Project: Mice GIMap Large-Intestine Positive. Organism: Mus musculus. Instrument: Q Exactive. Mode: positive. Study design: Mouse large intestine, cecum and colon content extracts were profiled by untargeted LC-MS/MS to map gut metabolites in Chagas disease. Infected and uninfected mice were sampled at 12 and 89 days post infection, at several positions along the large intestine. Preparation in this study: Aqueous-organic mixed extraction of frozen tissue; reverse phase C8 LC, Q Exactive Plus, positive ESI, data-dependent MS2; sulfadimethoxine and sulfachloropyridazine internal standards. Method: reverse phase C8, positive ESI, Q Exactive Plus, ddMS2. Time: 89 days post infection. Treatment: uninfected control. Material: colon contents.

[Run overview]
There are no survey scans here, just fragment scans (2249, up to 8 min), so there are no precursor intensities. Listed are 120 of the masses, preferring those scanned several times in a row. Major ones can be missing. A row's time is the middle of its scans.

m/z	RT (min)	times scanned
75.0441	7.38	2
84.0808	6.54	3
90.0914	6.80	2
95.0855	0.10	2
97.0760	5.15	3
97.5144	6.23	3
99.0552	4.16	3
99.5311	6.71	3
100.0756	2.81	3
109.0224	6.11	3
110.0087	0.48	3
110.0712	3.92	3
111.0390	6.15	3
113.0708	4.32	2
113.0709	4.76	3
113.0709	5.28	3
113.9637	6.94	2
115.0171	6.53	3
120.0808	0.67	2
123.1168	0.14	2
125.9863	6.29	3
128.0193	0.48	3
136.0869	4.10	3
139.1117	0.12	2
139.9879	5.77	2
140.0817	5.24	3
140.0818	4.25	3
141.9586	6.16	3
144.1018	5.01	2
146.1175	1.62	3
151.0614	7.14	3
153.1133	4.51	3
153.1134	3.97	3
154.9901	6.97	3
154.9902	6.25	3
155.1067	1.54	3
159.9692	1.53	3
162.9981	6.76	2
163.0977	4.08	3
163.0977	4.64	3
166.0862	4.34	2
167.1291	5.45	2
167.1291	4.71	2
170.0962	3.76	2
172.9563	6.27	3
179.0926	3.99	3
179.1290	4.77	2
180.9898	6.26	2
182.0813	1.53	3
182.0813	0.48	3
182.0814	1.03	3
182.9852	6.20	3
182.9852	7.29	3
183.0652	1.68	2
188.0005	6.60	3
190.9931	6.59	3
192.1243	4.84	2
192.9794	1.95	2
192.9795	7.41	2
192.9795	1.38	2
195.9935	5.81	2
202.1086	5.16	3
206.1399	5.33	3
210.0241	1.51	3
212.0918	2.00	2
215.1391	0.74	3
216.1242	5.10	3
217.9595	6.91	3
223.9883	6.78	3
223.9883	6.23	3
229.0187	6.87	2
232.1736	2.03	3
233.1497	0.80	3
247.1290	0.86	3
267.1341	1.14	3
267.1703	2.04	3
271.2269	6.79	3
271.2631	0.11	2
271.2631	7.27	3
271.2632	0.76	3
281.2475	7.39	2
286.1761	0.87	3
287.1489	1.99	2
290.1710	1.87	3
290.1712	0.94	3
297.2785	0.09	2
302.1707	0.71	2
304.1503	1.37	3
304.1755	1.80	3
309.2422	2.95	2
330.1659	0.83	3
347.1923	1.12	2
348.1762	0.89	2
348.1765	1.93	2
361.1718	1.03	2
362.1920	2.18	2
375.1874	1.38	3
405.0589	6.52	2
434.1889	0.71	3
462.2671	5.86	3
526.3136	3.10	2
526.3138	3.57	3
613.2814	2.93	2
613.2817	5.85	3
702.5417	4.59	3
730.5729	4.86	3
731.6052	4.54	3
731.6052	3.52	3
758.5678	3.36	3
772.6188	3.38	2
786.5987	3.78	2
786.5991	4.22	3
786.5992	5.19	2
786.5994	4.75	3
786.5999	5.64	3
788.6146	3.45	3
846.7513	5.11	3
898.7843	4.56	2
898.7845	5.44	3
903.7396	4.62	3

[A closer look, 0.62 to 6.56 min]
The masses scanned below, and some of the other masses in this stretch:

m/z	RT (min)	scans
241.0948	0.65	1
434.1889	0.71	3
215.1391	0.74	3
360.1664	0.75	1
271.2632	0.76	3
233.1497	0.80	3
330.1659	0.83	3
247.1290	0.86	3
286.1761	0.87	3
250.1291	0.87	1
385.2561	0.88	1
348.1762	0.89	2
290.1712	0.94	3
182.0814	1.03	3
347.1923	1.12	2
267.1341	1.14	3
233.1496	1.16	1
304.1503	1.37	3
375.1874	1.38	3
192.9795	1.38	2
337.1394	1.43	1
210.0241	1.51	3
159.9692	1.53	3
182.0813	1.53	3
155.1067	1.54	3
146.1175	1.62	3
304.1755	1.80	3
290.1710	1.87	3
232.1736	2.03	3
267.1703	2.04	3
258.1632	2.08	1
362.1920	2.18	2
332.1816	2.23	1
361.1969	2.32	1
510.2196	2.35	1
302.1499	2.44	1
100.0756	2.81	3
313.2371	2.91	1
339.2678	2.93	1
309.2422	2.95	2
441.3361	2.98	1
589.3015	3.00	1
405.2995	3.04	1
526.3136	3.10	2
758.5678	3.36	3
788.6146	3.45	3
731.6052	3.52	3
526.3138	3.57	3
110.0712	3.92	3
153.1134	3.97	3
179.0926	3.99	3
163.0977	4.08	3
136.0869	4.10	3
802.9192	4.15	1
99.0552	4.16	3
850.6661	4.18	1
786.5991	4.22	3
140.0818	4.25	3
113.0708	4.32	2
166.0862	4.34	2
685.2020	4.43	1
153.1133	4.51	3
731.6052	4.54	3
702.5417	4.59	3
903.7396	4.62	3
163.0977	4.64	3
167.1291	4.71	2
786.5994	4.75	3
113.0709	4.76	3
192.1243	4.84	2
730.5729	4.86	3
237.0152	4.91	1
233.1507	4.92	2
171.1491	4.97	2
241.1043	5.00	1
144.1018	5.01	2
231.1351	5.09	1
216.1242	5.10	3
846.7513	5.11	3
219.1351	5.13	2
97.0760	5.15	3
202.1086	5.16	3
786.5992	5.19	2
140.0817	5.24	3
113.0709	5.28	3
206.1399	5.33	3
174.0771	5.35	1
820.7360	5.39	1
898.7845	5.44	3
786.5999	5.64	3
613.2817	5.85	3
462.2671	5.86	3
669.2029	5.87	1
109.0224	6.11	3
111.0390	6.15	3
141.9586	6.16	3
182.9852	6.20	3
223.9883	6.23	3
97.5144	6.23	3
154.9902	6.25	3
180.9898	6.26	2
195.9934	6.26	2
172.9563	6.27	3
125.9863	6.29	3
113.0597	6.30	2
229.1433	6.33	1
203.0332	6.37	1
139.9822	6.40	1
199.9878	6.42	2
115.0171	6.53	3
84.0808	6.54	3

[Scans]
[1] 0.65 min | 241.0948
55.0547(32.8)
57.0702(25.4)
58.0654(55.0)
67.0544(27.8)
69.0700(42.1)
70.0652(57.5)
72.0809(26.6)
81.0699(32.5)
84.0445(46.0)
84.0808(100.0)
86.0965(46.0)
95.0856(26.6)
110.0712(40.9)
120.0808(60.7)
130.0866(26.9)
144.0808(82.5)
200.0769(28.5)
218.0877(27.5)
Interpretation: Tentative composition C9H18KN2O3+. This ion alone may not settle the call.
Peaks:
- 130.0866 = C6H12NO2+
- 120.0808 = C8H10N+
- 95.0856 = C7H11+
- 86.0965 = C5H12N+
- 84.0808 = C5H10N+
- 84.0445 = C4H6NO+
- 81.0699 = C6H9+
- 72.0809 = C4H10N+
- 70.0652 = C4H8N+
- 69.0700 = C5H9+
- 67.0544 = C5H7+
- 58.0654 = C3H8N+
- 57.0702 = C4H9+
- 55.0547 = C4H7+

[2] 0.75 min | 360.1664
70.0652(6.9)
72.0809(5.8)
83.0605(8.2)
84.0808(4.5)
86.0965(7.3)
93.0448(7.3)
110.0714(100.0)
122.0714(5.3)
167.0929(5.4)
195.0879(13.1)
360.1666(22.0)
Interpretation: [M+H]+ of C17H21N5O4; probably NC(Cc1cnc[nH]1)C(=O)NC(Cc1ccccc1)C(=O)NCC(=O)O or a near isomer.
Peaks:
- 360.1666 = C17H22N5O4+ precursor
- 195.0879 = C8H11N4O2+
- 167.0929 = C7H11N4O+
- 122.0714 = C6H8N3+
- 110.0714 = C5H8N3+
- 93.0448 = C5H5N2+
- 86.0965 = C5H12N+
- 84.0808 = C5H10N+
- 83.0605 = C4H7N2+
- 72.0809 = C4H10N+
- 70.0652 = C4H8N+

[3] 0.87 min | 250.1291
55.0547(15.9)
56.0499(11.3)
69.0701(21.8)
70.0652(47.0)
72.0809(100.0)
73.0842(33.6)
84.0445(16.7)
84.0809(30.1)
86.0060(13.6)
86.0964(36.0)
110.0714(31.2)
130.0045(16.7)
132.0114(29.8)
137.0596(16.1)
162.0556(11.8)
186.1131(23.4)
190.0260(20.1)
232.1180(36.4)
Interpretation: Formula candidates: C10H20NO6+, score 0.82. If right, neutral C10H19NO6, [M+H]+. Assuming C10H20NO6+: fragments: 232.1180 C10H18NO5+, 186.1131 C9H16NO3+, 162.0556 C9H8NO2+, 137.0596 C8H9O2+, 86.0964 C5H12N+, 84.0809 C5H10N+, 84.0445 C4H6NO+, 72.0809 C4H10N+, 70.0652 C4H8N+, 69.0701 C5H9+, 56.0499 C3H6N+, 55.0547 C4H7+. Neutral losses: H2O to 232.1180, CH2O2 + H2O to 186.1131, C6H12O6 to 70.0652.

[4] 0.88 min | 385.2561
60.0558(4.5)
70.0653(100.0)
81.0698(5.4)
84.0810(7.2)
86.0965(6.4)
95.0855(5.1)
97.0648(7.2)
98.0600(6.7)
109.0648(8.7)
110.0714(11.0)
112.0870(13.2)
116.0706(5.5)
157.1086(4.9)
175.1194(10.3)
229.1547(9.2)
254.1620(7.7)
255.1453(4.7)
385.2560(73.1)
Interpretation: C17H32N6O4, [M+H]+: CCC(C)C(N)C(=O)N1CCCC1C(=O)NC(CCCN=C(N)N)C(=O)O or an isomer (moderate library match).
Peaks:
- 385.2560 = C17H33N6O4+ precursor
- 255.1453 = C11H19N4O3+
- 254.1620 = C11H20N5O2+
- 229.1547 = C11H21N2O3+
- 175.1194 = C6H15N4O2+
- 157.1086 = C6H13N4O+
- 116.0706 = C5H10NO2+
- 112.0870 = C5H10N3+
- 110.0714 = C5H8N3+
- 98.0600 = C5H8NO+
- 86.0965 = C5H12N+
- 84.0810 = C5H10N+
- 70.0653 = C4H8N+

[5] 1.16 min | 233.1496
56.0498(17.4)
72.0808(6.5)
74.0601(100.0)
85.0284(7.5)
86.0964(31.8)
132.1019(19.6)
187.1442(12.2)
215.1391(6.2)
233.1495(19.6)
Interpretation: The ion is C10H21N2O4+. Class: Carboxylic acids and derivatives.
Peaks:
- 233.1495 = C10H21N2O4+ precursor
- 215.1391 = C10H19N2O3+ loss of H2O
- 187.1442 = C9H19N2O2+ loss of CH2O2
- 132.1019 = C6H14NO2+
- 86.0964 = C5H12N+
- 85.0284 = C4H5O2+
- 74.0601 = C3H8NO+
- 72.0808 = C4H10N+
- 56.0498 = C3H6N+

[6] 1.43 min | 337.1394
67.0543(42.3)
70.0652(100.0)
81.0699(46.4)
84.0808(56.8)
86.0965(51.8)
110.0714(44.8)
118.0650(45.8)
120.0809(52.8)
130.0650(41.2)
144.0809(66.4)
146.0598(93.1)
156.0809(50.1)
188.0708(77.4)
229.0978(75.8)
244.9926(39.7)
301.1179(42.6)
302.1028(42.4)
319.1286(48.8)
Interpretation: Formula C16H20N2O6 ([M+H]+), rings plus double bonds: 8. No structure assigned.
Peaks:
- 319.1286 = C16H19N2O5+ loss of H2O
- 302.1028 = C16H16NO5+ loss of H2O + NH3
- 301.1179 = C16H17N2O4+ loss of 2 H2O
- 229.0978 = C13H13N2O2+
- 188.0708 = C11H10NO2+
- 156.0809 = C11H10N+
- 146.0598 = C9H8NO+
- 144.0809 = C10H10N+
- 130.0650 = C9H8N+
- 120.0809 = C8H10N+
- 118.0650 = C8H8N+
- 86.0965 = C5H12N+
- 84.0808 = C5H10N+
- 81.0699 = C6H9+
- 70.0652 = C4H8N+
- 67.0543 = C5H7+

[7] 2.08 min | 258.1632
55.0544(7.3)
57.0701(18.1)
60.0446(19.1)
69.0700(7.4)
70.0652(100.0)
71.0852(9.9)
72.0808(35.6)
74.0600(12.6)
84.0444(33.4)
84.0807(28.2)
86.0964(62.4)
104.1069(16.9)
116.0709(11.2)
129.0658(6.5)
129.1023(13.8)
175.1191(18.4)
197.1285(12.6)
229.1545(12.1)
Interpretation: Formula candidates: C12H24N3OS+, score 0.15. Small ions: 129.1023 C6H13N2O+, 104.1069 C5H14NO+, 86.0964 C5H12N+, 84.0807 C5H10N+, 84.0444 C4H6NO+, 74.0600 C3H8NO+, 72.0808 C4H10N+, 71.0852 C5H11+, 70.0652 C4H8N+, 69.0700 C5H9+, 60.0446 C2H6NO+, 57.0701 C4H9+, 55.0544 C4H7+. Commonly read as 104.1069 (choline), 86.0964 (leucine or isoleucine immonium), 84.0807 (lysine or pipecolate immonium), though other structures fit.

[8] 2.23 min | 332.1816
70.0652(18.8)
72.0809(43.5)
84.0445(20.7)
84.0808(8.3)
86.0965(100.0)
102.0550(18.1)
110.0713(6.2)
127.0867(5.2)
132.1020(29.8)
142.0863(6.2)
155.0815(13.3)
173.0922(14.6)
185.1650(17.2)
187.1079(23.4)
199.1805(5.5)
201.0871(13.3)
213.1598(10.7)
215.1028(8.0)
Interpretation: C14H26N3O6+; most likely C14H25N3O6 as [M+H]+. No structure assigned.
Peaks:
- 215.1028 = C9H15N2O4+
- 213.1598 = C11H21N2O2+
- 201.0871 = C8H13N2O4+
- 199.1805 = C11H23N2O+
- 187.1079 = C8H15N2O3+
- 185.1650 = C10H21N2O+
- 173.0922 = C7H13N2O3+
- 155.0815 = C7H11N2O2+
- 142.0863 = C7H12NO2+
- 132.1020 = C6H14NO2+
- 127.0867 = C6H11N2O+
- 110.0713 = C5H8N3+
- 102.0550 = C4H8NO2+
- 86.0965 = C5H12N+
- 84.0808 = C5H10N+
- 84.0445 = C4H6NO+
- 72.0809 = C4H10N+
- 70.0652 = C4H8N+

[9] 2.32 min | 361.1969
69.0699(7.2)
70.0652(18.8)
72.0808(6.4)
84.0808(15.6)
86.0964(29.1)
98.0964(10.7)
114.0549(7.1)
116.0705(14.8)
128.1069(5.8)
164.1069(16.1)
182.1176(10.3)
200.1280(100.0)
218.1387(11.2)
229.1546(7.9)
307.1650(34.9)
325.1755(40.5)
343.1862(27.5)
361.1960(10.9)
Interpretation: C16H29N2O7+; most likely C16H28N2O7 as [M+H]+. No structure assigned. Class: Carboxylic acids and derivatives.
Peaks:
- 361.1960 = C16H29N2O7+ precursor
- 343.1862 = C16H27N2O6+ loss of H2O
- 325.1755 = C16H25N2O5+ loss of 2 H2O
- 307.1650 = C16H23N2O4+ loss of 3 H2O
- 229.1546 = C11H21N2O3+
- 218.1387 = C10H20NO4+
- 200.1280 = C10H18NO3+
- 182.1176 = C10H16NO2+
- 164.1069 = C10H14NO+
- 128.1069 = C7H14NO+
- 116.0705 = C5H10NO2+
- 114.0549 = C5H8NO2+
- 98.0964 = C6H12N+
- 86.0964 = C5H12N+
- 84.0808 = C5H10N+
- 72.0808 = C4H10N+
- 70.0652 = C4H8N+
- 69.0699 = C5H9+

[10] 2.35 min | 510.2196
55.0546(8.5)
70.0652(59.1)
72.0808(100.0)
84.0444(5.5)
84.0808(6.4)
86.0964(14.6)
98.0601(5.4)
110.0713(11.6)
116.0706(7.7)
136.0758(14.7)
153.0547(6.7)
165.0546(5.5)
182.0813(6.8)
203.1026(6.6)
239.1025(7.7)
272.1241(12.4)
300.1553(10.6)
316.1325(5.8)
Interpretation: Formula candidates: C22H32N5O9+, score 0.18. Small ions: 153.0547 C8H9O3+, 136.0758 C8H10NO+, 116.0706 C5H10NO2+, 110.0713 C5H8N3+, 98.0601 C5H8NO+, 86.0964 C5H12N+, 84.0808 C5H10N+, 84.0444 C4H6NO+, 72.0808 C4H10N+, 70.0652 C4H8N+, 55.0546 C4H7+. Commonly read as 70.0652 (proline immonium), though other structures fit.

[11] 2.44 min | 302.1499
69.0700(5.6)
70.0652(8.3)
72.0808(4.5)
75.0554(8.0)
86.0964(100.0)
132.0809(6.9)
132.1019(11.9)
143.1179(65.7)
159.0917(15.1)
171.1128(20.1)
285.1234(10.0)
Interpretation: Tentatively trp-pro, NC(Cc1c[nH]c2ccccc12)C(=O)N1CCCC1C(=O)O or a related isomer (C16H19N3O3, [M+H]+).
Peaks:
- 285.1234 = C16H17N2O3+ loss of NH3
- 171.1128 = C8H15N2O2+
- 159.0917 = C10H11N2+
- 143.1179 = C7H15N2O+
- 132.1019 = C6H14NO2+
- 132.0809 = C9H10N+
- 86.0964 = C5H12N+
- 75.0554 = C2H7N2O+
- 72.0808 = C4H10N+
- 70.0652 = C4H8N+
- 69.0700 = C5H9+

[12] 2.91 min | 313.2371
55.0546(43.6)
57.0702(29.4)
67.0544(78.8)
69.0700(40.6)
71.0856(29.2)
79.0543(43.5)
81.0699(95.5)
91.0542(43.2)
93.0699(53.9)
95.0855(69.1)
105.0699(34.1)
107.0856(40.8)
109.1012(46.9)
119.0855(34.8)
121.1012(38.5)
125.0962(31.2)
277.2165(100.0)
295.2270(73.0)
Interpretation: Level 3: related to FA 18:2;O, with +O (+15.9949 Da). Formula C18H32O4, [M+H]+. Most simply an extra oxygen (hydroxylated or oxidized form), position undetermined. The link is tentative.
Peaks:
- 295.2270 = C18H31O3+ loss of H2O
- 277.2165 = C18H29O2+ loss of 2 H2O
- 125.0962 = C8H13O+
- 121.1012 = C9H13+
- 119.0855 = C9H11+
- 109.1012 = C8H13+
- 107.0856 = C8H11+
- 105.0699 = C8H9+
- 95.0855 = C7H11+
- 93.0699 = C7H9+
- 91.0542 = C7H7+
- 81.0699 = C6H9+
- 79.0543 = C6H7+
- 71.0856 = C5H11+
- 69.0700 = C5H9+
- 67.0544 = C5H7+
- 57.0702 = C4H9+
- 55.0546 = C4H7+

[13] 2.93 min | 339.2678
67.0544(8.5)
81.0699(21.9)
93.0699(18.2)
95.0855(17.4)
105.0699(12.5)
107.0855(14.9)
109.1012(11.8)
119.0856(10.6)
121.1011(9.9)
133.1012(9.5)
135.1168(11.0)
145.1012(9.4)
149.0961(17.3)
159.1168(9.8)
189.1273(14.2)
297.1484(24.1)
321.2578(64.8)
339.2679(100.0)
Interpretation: Tentative composition C24H35O+.
Peaks:
- 339.2679 = C24H35O+ precursor
- 321.2578 = C24H33+ loss of H2O
- 189.1273 = C13H17O+
- 159.1168 = C12H15+
- 149.0961 = C10H13O+
- 145.1012 = C11H13+
- 135.1168 = C10H15+
- 133.1012 = C10H13+
- 121.1011 = C9H13+
- 119.0856 = C9H11+
- 109.1012 = C8H13+
- 107.0855 = C8H11+
- 105.0699 = C8H9+
- 95.0855 = C7H11+
- 93.0699 = C7H9+
- 81.0699 = C6H9+
- 67.0544 = C5H7+

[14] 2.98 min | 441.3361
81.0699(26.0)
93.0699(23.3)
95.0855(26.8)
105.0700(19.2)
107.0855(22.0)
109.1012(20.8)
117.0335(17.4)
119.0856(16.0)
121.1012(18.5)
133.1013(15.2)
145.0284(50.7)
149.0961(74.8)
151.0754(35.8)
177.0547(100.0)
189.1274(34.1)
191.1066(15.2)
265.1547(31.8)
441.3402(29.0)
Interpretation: The ion is C29H45O3+. Class: Prenol lipids. A better scan would help confirm this.
Peaks:
- 441.3402 = C29H45O3+ precursor
- 191.1066 = C12H15O2+
- 189.1274 = C13H17O+
- 177.0547 = C10H9O3+
- 151.0754 = C9H11O2+
- 149.0961 = C10H13O+
- 145.0284 = C9H5O2+
- 133.1013 = C10H13+
- 121.1012 = C9H13+
- 119.0856 = C9H11+
- 117.0335 = C8H5O+
- 109.1012 = C8H13+
- 107.0855 = C8H11+
- 105.0700 = C8H9+
- 95.0855 = C7H11+
- 93.0699 = C7H9+
- 81.0699 = C6H9+

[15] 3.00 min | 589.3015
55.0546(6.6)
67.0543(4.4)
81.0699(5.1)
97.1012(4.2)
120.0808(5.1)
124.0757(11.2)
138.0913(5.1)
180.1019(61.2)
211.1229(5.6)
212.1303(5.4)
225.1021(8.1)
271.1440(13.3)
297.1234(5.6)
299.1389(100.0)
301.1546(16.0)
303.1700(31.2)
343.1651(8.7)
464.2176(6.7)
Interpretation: C33H41N4O6+; most likely C33H40N4O6 as [M+H]+. No structure assigned. Class: Tetrapyrroles and derivatives.
Peaks:
- 464.2176 = C26H30N3O5+
- 343.1651 = C19H23N2O4+
- 303.1700 = C17H23N2O3+
- 301.1546 = C17H21N2O3+
- 299.1389 = C17H19N2O3+
- 297.1234 = C17H17N2O3+
- 271.1440 = C16H19N2O2+
- 225.1021 = C14H13N2O+
- 211.1229 = C14H15N2+
- 180.1019 = C10H14NO2+
- 138.0913 = C8H12NO+
- 124.0757 = C7H10NO+
- 120.0808 = C8H10N+
- 97.1012 = C7H13+
- 81.0699 = C6H9+
- 67.0543 = C5H7+
- 55.0546 = C4H7+

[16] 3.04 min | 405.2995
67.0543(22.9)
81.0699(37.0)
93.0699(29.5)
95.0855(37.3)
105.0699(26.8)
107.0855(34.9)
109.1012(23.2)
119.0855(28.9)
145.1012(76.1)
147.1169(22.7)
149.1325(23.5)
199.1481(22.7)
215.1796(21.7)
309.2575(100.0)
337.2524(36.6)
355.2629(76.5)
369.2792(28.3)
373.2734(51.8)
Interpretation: methyl (3alpha)-3-hydroxy-12-oxocholan-24-oate, C25H40O4, [M+H]+, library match (level 2). SMILES COC(=O)CCC(C)C1CCC2C3CCC4CC(O)CCC4(C)C3CC(=O)C12C. (Lipids and lipid-like molecules / Steroids and steroid derivatives).
Peaks:
- 373.2734 = C24H37O3+ loss of CH4O
- 369.2792 = C25H37O2+ loss of 2 H2O
- 355.2629 = C24H35O2+
- 337.2524 = C24H33O+
- 309.2575 = C23H33+
- 215.1796 = C16H23+
- 199.1481 = C15H19+
- 149.1325 = C11H17+
- 147.1169 = C11H15+
- 145.1012 = C11H13+
- 119.0855 = C9H11+
- 109.1012 = C8H13+
- 107.0855 = C8H11+
- 105.0699 = C8H9+
- 95.0855 = C7H11+
- 93.0699 = C7H9+
- 81.0699 = C6H9+

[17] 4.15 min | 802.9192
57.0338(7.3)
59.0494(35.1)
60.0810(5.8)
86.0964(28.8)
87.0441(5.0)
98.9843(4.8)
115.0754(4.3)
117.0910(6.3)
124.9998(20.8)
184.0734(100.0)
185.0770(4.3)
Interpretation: Small ions: 117.0910 C6H13O2+, 86.0964 C5H12N+, 60.0810 C3H10N+, 59.0494 C3H7O+, 57.0338 C3H5O+.

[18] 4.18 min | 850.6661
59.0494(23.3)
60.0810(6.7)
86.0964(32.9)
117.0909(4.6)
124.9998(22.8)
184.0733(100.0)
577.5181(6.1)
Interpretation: Level 3: PC O-42:5 | C50H92NO7P | [M+H]+. Only the total of carbons and double bonds is known.
Peaks:
- 577.5181 = C37H69O4+
- 184.0733 = C5H15NO4P+
- 124.9998 = C2H6O4P+
- 117.0909 = C6H13O2+
- 86.0964 = C5H12N+
- 60.0810 = C3H10N+
- 59.0494 = C3H7O+

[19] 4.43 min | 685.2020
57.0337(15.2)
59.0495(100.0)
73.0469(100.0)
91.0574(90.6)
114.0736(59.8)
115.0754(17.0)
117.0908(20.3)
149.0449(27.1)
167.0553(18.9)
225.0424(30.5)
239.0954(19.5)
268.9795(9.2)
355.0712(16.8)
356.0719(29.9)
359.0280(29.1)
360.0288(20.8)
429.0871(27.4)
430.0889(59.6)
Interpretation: Small ions: 117.0908 C6H13O2+, 59.0495 C3H7O+, 57.0337 C3H5O+.

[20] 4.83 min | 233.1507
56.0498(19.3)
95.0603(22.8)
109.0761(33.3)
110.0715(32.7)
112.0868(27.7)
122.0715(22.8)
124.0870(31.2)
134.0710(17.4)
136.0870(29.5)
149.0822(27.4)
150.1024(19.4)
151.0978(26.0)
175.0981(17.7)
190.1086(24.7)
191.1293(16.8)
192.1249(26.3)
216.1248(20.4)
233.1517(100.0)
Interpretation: The ion is C11H17N6+. A better scan would help confirm this.
Peaks:
- 233.1517 = C11H17N6+ precursor
- 216.1248 = C11H14N5+ loss of NH3
- 192.1249 = C9H14N5+ loss of C2H3N
- 191.1293 = C10H15N4+ loss of CH2N2
- 190.1086 = C9H12N5+ loss of C2H5N
- 175.0981 = C9H11N4+ loss of C2H6N2
- 151.0978 = C7H11N4+ loss of C4H6N2
- 150.1024 = C8H12N3+ loss of C3H5N3
- 149.0822 = C7H9N4+ loss of C4H8N2
- 136.0870 = C7H10N3+ loss of C4H7N3
- 134.0710 = C7H8N3+ loss of C4H9N3
- 124.0870 = C6H10N3+
- 122.0715 = C6H8N3+
- 112.0868 = C5H10N3+
- 110.0715 = C5H8N3+
- 109.0761 = C6H9N2+
- 95.0603 = C5H7N2+
- 56.0498 = C3H6N+

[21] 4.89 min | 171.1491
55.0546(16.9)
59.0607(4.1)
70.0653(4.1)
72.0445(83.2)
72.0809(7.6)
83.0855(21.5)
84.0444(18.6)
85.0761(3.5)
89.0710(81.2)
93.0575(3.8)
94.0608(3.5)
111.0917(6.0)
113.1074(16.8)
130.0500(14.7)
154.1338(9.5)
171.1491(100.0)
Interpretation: C9H19N2O+; most likely C9H18N2O as [M+H]+. No structure assigned.
Peaks:
- 171.1491 = C9H19N2O+ precursor
- 113.1074 = C6H13N2+ loss of C3H6O
- 111.0917 = C6H11N2+ loss of C3H8O
- 89.0710 = C3H9N2O+ loss of C6H10
- 85.0761 = C4H9N2+ loss of C5H10O
- 84.0444 = C4H6NO+ loss of C5H13N
- 83.0855 = C6H11+ loss of C3H8N2O
- 72.0809 = C4H10N+ loss of C5H9NO
- 72.0445 = C3H6NO+ loss of C6H13N
- 70.0653 = C4H8N+
- 59.0607 = C2H7N2+
- 55.0546 = C4H7+
Structure candidates for C9H18N2O [M+H]+, most likely first:
- 3-Cyclohexyl-1,1-dimethylurea, CN(C)C(=O)NC1CCCCC1 (0.27)
- something else (0.73)

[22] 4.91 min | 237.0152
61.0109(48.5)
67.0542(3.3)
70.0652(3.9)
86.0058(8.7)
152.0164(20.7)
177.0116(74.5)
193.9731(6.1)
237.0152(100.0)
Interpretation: Tentatively 2-(4,5-dihydro-1,3-thiazol-2-yl)-1,3-benzothiazol-6-ol, Oc1ccc2nc(C3=NCCS3)sc2c1 (C10H8N2OS2, [M+H]+). Class: Benzothiazoles.
Peaks:
- 237.0152 = C10H9N2OS2+ precursor
- 177.0116 = C8H5N2OS+ loss of C2H4S
- 152.0164 = C7H6NOS+ loss of C3H3NS
- 86.0058 = C3H4NS+
- 61.0109 = C2H5S+
Structure candidates for C10H8N2OS2 [M+H]+, most likely first:
- 2-(4,5-dihydro-1,3-thiazol-2-yl)-1,3-benzothiazol-6-ol, Oc1ccc2nc(C3=NCCS3)sc2c1 (0.52)
- something else (0.48)

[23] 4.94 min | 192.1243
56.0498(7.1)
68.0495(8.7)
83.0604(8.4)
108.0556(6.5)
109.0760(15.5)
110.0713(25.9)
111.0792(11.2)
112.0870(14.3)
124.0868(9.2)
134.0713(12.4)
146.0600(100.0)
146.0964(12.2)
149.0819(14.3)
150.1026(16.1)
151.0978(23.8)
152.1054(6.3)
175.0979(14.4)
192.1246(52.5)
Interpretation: Tentative composition C9H14N5+.
Peaks:
- 192.1246 = C9H14N5+ precursor
- 175.0979 = C9H11N4+ loss of NH3
- 151.0978 = C7H11N4+ loss of C2H3N
- 150.1026 = C8H12N3+ loss of CH2N2
- 149.0819 = C7H9N4+ loss of C2H5N
- 134.0713 = C7H8N3+ loss of C2H6N2
- 124.0868 = C6H10N3+ loss of C3H4N2
- 112.0870 = C5H10N3+ loss of C4H4N2
- 110.0713 = C5H8N3+ loss of C4H6N2
- 109.0760 = C6H9N2+ loss of C3H5N3
- 108.0556 = C5H6N3+ loss of C4H8N2
- 83.0604 = C4H7N2+
- 68.0495 = C4H6N+
- 56.0498 = C3H6N+

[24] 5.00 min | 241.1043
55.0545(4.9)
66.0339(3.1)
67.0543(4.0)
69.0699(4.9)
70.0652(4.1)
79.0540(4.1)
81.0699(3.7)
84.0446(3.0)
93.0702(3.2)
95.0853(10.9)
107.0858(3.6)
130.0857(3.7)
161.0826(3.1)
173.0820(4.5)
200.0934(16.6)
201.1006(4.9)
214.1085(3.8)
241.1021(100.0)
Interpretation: Small ions: 173.0820 C9H9N4+, 95.0853 C7H11+, 84.0446 C4H6NO+, 81.0699 C6H9+, 79.0540 C6H7+, 70.0652 C4H8N+, 69.0699 C5H9+, 67.0543 C5H7+, 66.0339 C4H4N+, 55.0545 C4H7+. Commonly read as 84.0446 (glutamate or glutamine fragment), 70.0652 (proline immonium), though other structures fit.

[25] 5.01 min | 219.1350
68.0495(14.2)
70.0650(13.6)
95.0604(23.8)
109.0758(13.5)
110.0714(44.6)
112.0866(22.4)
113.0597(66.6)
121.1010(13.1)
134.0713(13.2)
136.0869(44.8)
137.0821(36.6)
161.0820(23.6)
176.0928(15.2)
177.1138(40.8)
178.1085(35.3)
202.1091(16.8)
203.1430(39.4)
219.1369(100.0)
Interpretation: The ion at 110.0714 would be the monomer if this is a proton-bound dimer. Neutral losses: NH3 to 202.1091. Small ions: 161.0820 C8H9N4+, 137.0821 C6H9N4+, 136.0869 C7H10N3+, 134.0713 C7H8N3+, 121.1010 C9H13+, 113.0597 C6H9O2+, 112.0866 C5H10N3+, 110.0714 C5H8N3+, 70.0650 C4H8N+, 68.0495 C4H6N+. Commonly read as 110.0714 (histidine immonium), 70.0650 (proline immonium), though other structures fit.

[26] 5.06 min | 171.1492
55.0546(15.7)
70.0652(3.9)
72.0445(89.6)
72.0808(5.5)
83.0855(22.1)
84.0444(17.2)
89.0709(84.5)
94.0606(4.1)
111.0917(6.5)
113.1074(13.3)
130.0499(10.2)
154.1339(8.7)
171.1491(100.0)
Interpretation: C9H19N2O+; most likely C9H18N2O as [M+H]+. No structure assigned.
Peaks:
- 171.1491 = C9H19N2O+ precursor
- 113.1074 = C6H13N2+ loss of C3H6O
- 111.0917 = C6H11N2+ loss of C3H8O
- 89.0709 = C3H9N2O+ loss of C6H10
- 84.0444 = C4H6NO+ loss of C5H13N
- 83.0855 = C6H11+ loss of C3H8N2O
- 72.0808 = C4H10N+ loss of C5H9NO
- 72.0445 = C3H6NO+ loss of C6H13N
- 70.0652 = C4H8N+
- 55.0546 = C4H7+
Structure candidates for C9H18N2O [M+H]+, most likely first:
- 3-Cyclohexyl-1,1-dimethylurea, CN(C)C(=O)NC1CCCCC1 (0.27)
- something else (0.73)

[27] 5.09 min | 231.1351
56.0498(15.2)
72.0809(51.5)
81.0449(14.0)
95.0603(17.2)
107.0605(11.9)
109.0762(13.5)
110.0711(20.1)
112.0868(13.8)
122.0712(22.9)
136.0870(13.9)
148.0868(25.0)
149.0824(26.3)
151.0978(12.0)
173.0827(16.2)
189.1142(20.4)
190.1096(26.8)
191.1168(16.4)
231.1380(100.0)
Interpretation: Small ions: 151.0978 C7H11N4+, 149.0824 C7H9N4+, 148.0868 C8H10N3+, 136.0870 C7H10N3+, 122.0712 C6H8N3+, 112.0868 C5H10N3+, 110.0711 C5H8N3+, 109.0762 C6H9N2+, 95.0603 C5H7N2+, 81.0449 C4H5N2+, 72.0809 C4H10N+, 56.0498 C3H6N+. Commonly read as 110.0711 (histidine immonium), though other structures fit.

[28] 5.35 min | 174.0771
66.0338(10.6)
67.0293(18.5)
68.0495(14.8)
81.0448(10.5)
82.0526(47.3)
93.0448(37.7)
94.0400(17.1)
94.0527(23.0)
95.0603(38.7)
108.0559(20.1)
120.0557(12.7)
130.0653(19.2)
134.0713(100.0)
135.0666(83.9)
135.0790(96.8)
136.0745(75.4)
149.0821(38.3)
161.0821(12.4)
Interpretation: The ion is C8H8N5+. May be an in-source fragment.
Peaks:
- 135.0666 = C6H7N4+ loss of C2HN
- 134.0713 = C7H8N3+ loss of CN2
- 120.0557 = C6H6N3+ loss of C2H2N2
- 108.0559 = C5H6N3+ loss of C3H2N2
- 94.0527 = C5H6N2+•
- 94.0400 = C4H4N3+ loss of C4H4N2
- 93.0448 = C5H5N2+ loss of C3H3N3
- 81.0448 = C4H5N2+ loss of C4H3N3
- 68.0495 = C4H6N+
- 67.0293 = C3H3N2+
- 66.0338 = C4H4N+

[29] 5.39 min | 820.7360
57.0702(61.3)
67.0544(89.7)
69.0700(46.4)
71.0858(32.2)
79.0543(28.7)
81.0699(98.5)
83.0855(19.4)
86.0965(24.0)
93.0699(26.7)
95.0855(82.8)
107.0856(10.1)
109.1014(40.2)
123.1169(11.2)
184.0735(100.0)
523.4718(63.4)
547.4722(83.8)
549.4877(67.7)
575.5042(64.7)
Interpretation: Level 4: C51H98NO6+.
Peaks:
- 575.5042 = C37H67O4+
- 549.4877 = C35H65O4+
- 547.4722 = C35H63O4+
- 523.4718 = C33H63O4+
- 123.1169 = C9H15+
- 109.1014 = C8H13+
- 107.0856 = C8H11+
- 95.0855 = C7H11+
- 93.0699 = C7H9+
- 86.0965 = C5H12N+
- 83.0855 = C6H11+
- 81.0699 = C6H9+
- 79.0543 = C6H7+
- 71.0858 = C5H11+
- 69.0700 = C5H9+
- 67.0544 = C5H7+
- 57.0702 = C4H9+

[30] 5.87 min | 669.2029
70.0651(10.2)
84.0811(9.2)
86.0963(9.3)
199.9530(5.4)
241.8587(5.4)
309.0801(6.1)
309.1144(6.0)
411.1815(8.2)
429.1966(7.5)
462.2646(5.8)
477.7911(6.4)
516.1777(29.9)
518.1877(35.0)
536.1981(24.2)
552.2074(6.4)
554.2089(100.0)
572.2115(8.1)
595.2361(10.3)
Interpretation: Small ions: 86.0963 C5H12N+, 84.0811 C5H10N+, 70.0651 C4H8N+.

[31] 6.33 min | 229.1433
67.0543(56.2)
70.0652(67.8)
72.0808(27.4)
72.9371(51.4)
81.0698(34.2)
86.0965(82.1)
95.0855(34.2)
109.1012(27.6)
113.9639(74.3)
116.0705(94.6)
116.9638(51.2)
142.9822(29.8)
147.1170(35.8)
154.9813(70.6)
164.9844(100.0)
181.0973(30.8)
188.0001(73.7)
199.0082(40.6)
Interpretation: Small ions: 109.1012 C8H13+, 95.0855 C7H11+, 86.0965 C5H12N+, 81.0698 C6H9+, 72.0808 C4H10N+, 70.0652 C4H8N+, 67.0543 C5H7+. Commonly read as 86.0965 (leucine or isoleucine immonium), 70.0652 (proline immonium), though other structures fit.

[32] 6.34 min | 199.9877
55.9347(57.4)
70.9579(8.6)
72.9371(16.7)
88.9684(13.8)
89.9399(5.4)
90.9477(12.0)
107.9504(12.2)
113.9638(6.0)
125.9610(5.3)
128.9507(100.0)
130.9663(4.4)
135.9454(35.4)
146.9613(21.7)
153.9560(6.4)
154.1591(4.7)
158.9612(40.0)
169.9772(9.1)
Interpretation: Likely inorganic or metal-containing ion.

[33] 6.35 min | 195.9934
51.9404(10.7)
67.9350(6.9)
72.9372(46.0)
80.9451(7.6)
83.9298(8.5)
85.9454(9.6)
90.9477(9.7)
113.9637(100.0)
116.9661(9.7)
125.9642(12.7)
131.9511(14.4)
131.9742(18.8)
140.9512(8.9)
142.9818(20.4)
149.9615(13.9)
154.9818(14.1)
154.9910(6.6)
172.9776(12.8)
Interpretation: Likely inorganic or metal-containing ion.

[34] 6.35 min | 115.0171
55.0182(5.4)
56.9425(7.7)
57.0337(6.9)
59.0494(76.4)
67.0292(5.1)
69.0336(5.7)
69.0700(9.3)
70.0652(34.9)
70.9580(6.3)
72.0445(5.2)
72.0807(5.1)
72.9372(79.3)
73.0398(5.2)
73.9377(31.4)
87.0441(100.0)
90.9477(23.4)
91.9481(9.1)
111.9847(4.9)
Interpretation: No annotation.

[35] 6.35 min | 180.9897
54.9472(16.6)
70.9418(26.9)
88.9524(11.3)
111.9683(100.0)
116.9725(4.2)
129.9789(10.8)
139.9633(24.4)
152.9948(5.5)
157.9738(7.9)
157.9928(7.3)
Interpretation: Likely inorganic or metal-containing ion.

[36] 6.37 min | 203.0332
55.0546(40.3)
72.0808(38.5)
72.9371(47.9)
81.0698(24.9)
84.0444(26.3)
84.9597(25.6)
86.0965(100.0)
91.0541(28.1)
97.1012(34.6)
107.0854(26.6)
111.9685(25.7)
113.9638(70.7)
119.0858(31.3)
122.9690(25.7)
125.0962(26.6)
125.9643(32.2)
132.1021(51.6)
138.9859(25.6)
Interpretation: Small ions: 91.0541 C7H7+, 84.0444 C4H6NO+. Commonly read as 91.0541 (benzyl or tropylium), 84.0444 (glutamate or glutamine fragment), though other structures fit.

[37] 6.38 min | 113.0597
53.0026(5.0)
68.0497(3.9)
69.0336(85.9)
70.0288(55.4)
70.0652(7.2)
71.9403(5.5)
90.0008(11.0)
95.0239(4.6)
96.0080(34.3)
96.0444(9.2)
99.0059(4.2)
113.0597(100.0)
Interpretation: The ion is C6H9O2+.

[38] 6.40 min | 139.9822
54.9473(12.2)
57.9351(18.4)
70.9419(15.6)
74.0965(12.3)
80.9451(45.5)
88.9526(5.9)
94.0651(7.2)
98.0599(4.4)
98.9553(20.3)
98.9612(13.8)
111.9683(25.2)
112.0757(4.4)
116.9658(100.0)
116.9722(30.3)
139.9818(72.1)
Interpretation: Likely inorganic or metal-containing ion.

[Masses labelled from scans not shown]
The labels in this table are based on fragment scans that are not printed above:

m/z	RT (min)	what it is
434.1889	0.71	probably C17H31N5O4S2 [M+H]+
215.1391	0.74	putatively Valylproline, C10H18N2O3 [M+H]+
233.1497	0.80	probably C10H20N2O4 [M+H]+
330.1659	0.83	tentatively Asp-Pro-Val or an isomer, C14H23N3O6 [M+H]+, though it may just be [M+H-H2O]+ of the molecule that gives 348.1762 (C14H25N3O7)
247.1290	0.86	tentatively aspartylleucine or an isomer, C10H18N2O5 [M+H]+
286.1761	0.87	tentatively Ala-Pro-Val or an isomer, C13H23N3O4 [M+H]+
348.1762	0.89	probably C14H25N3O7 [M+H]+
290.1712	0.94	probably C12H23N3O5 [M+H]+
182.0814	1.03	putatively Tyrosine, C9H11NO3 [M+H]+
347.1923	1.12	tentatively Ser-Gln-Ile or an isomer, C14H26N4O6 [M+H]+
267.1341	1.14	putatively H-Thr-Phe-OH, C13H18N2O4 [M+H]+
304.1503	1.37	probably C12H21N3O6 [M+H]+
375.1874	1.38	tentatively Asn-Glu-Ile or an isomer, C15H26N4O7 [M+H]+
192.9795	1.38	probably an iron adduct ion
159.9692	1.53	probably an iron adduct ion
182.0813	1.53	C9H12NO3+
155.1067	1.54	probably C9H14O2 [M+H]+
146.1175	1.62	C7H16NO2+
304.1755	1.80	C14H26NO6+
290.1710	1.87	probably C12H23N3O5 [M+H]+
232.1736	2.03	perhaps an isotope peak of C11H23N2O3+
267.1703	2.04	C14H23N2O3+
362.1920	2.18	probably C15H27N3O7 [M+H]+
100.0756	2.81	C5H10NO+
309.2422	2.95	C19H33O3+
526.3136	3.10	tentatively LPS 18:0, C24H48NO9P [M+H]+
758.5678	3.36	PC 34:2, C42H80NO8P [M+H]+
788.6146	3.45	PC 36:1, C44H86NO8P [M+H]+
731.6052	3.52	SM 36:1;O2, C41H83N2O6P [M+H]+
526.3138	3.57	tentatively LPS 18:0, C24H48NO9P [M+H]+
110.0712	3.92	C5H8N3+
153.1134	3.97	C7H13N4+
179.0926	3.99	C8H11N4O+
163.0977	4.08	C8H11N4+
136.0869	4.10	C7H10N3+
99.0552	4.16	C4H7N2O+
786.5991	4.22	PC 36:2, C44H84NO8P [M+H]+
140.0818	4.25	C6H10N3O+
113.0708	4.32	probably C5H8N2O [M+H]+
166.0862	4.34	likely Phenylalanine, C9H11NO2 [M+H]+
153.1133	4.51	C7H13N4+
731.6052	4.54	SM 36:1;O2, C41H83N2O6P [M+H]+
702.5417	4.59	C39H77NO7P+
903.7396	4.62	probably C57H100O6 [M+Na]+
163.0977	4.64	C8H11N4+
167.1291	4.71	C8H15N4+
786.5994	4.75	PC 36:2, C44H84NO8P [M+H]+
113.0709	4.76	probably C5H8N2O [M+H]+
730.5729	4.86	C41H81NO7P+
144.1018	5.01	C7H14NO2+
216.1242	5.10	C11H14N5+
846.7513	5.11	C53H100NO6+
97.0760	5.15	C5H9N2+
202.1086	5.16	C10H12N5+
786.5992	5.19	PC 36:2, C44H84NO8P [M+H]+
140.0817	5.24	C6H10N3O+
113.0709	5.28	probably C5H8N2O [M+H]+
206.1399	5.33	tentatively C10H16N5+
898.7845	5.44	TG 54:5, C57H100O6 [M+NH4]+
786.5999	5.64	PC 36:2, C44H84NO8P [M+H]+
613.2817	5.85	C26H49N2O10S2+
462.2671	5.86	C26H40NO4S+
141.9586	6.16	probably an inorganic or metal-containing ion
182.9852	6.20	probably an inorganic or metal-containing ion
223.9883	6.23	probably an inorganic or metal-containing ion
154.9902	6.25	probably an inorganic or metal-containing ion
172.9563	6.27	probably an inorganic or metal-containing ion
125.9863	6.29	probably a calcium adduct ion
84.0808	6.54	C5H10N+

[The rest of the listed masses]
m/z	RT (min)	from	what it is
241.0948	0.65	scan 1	tentatively C9H18KN2O3+
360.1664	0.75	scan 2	likely NC(Cc1cnc[nH]1)C(=O)NC(Cc1ccccc1)C(=O)NCC(=O)O or an isomer, C17H21N5O4 [M+H]+
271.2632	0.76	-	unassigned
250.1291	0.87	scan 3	unassigned
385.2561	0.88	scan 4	tentatively CCC(C)C(N)C(=O)N1CCCC1C(=O)NC(CCCN=C(N)N)C(=O)O or an isomer, C17H32N6O4 [M+H]+
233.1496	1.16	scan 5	C10H21N2O4+
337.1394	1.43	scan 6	probably C16H20N2O6 [M+H]+
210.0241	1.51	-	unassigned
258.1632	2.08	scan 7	unassigned
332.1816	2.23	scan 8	probably C14H25N3O6 [M+H]+
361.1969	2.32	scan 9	probably C16H28N2O7 [M+H]+
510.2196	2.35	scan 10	unassigned
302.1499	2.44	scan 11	tentatively trp-pro or an isomer, C16H19N3O3 [M+H]+
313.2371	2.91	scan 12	probably C18H32O4 [M+H]+
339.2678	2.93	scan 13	tentatively C24H35O+
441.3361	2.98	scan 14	probably C29H45O3+
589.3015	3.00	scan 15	probably C33H40N4O6 [M+H]+
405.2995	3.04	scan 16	putatively methyl (3alpha)-3-hydroxy-12-oxocholan-24-oate, C25H40O4 [M+H]+
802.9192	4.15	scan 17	unassigned
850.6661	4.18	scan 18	PC O-42:5, C50H92NO7P [M+H]+
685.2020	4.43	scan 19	unassigned
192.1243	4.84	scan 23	tentatively C9H14N5+
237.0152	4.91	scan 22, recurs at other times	tentatively 2-(4,5-dihydro-1,3-thiazol-2-yl)-1,3-benzothiazol-6-ol, C10H8N2OS2 [M+H]+ (perhaps background, or a peak's tail)
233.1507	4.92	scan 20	probably C11H17N6+
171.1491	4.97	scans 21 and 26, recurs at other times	probably C9H18N2O [M+H]+ (perhaps background, or a peak's tail)
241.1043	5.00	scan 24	unassigned
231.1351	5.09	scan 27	unassigned
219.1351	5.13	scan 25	unassigned
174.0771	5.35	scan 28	probably C8H8N5+
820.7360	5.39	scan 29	C51H98NO6+
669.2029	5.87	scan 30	unassigned
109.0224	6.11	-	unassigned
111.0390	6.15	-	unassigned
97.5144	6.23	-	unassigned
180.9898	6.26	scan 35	probably an inorganic or metal-containing ion
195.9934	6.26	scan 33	probably an inorganic or metal-containing ion
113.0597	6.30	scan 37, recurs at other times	probably C6H9O2+ (perhaps background, or a peak's tail)
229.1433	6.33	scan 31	unassigned
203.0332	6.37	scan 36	unassigned
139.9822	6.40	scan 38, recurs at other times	probably an inorganic or metal-containing ion (perhaps background, or a peak's tail)
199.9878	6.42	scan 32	probably an inorganic or metal-containing ion
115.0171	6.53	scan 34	unassigned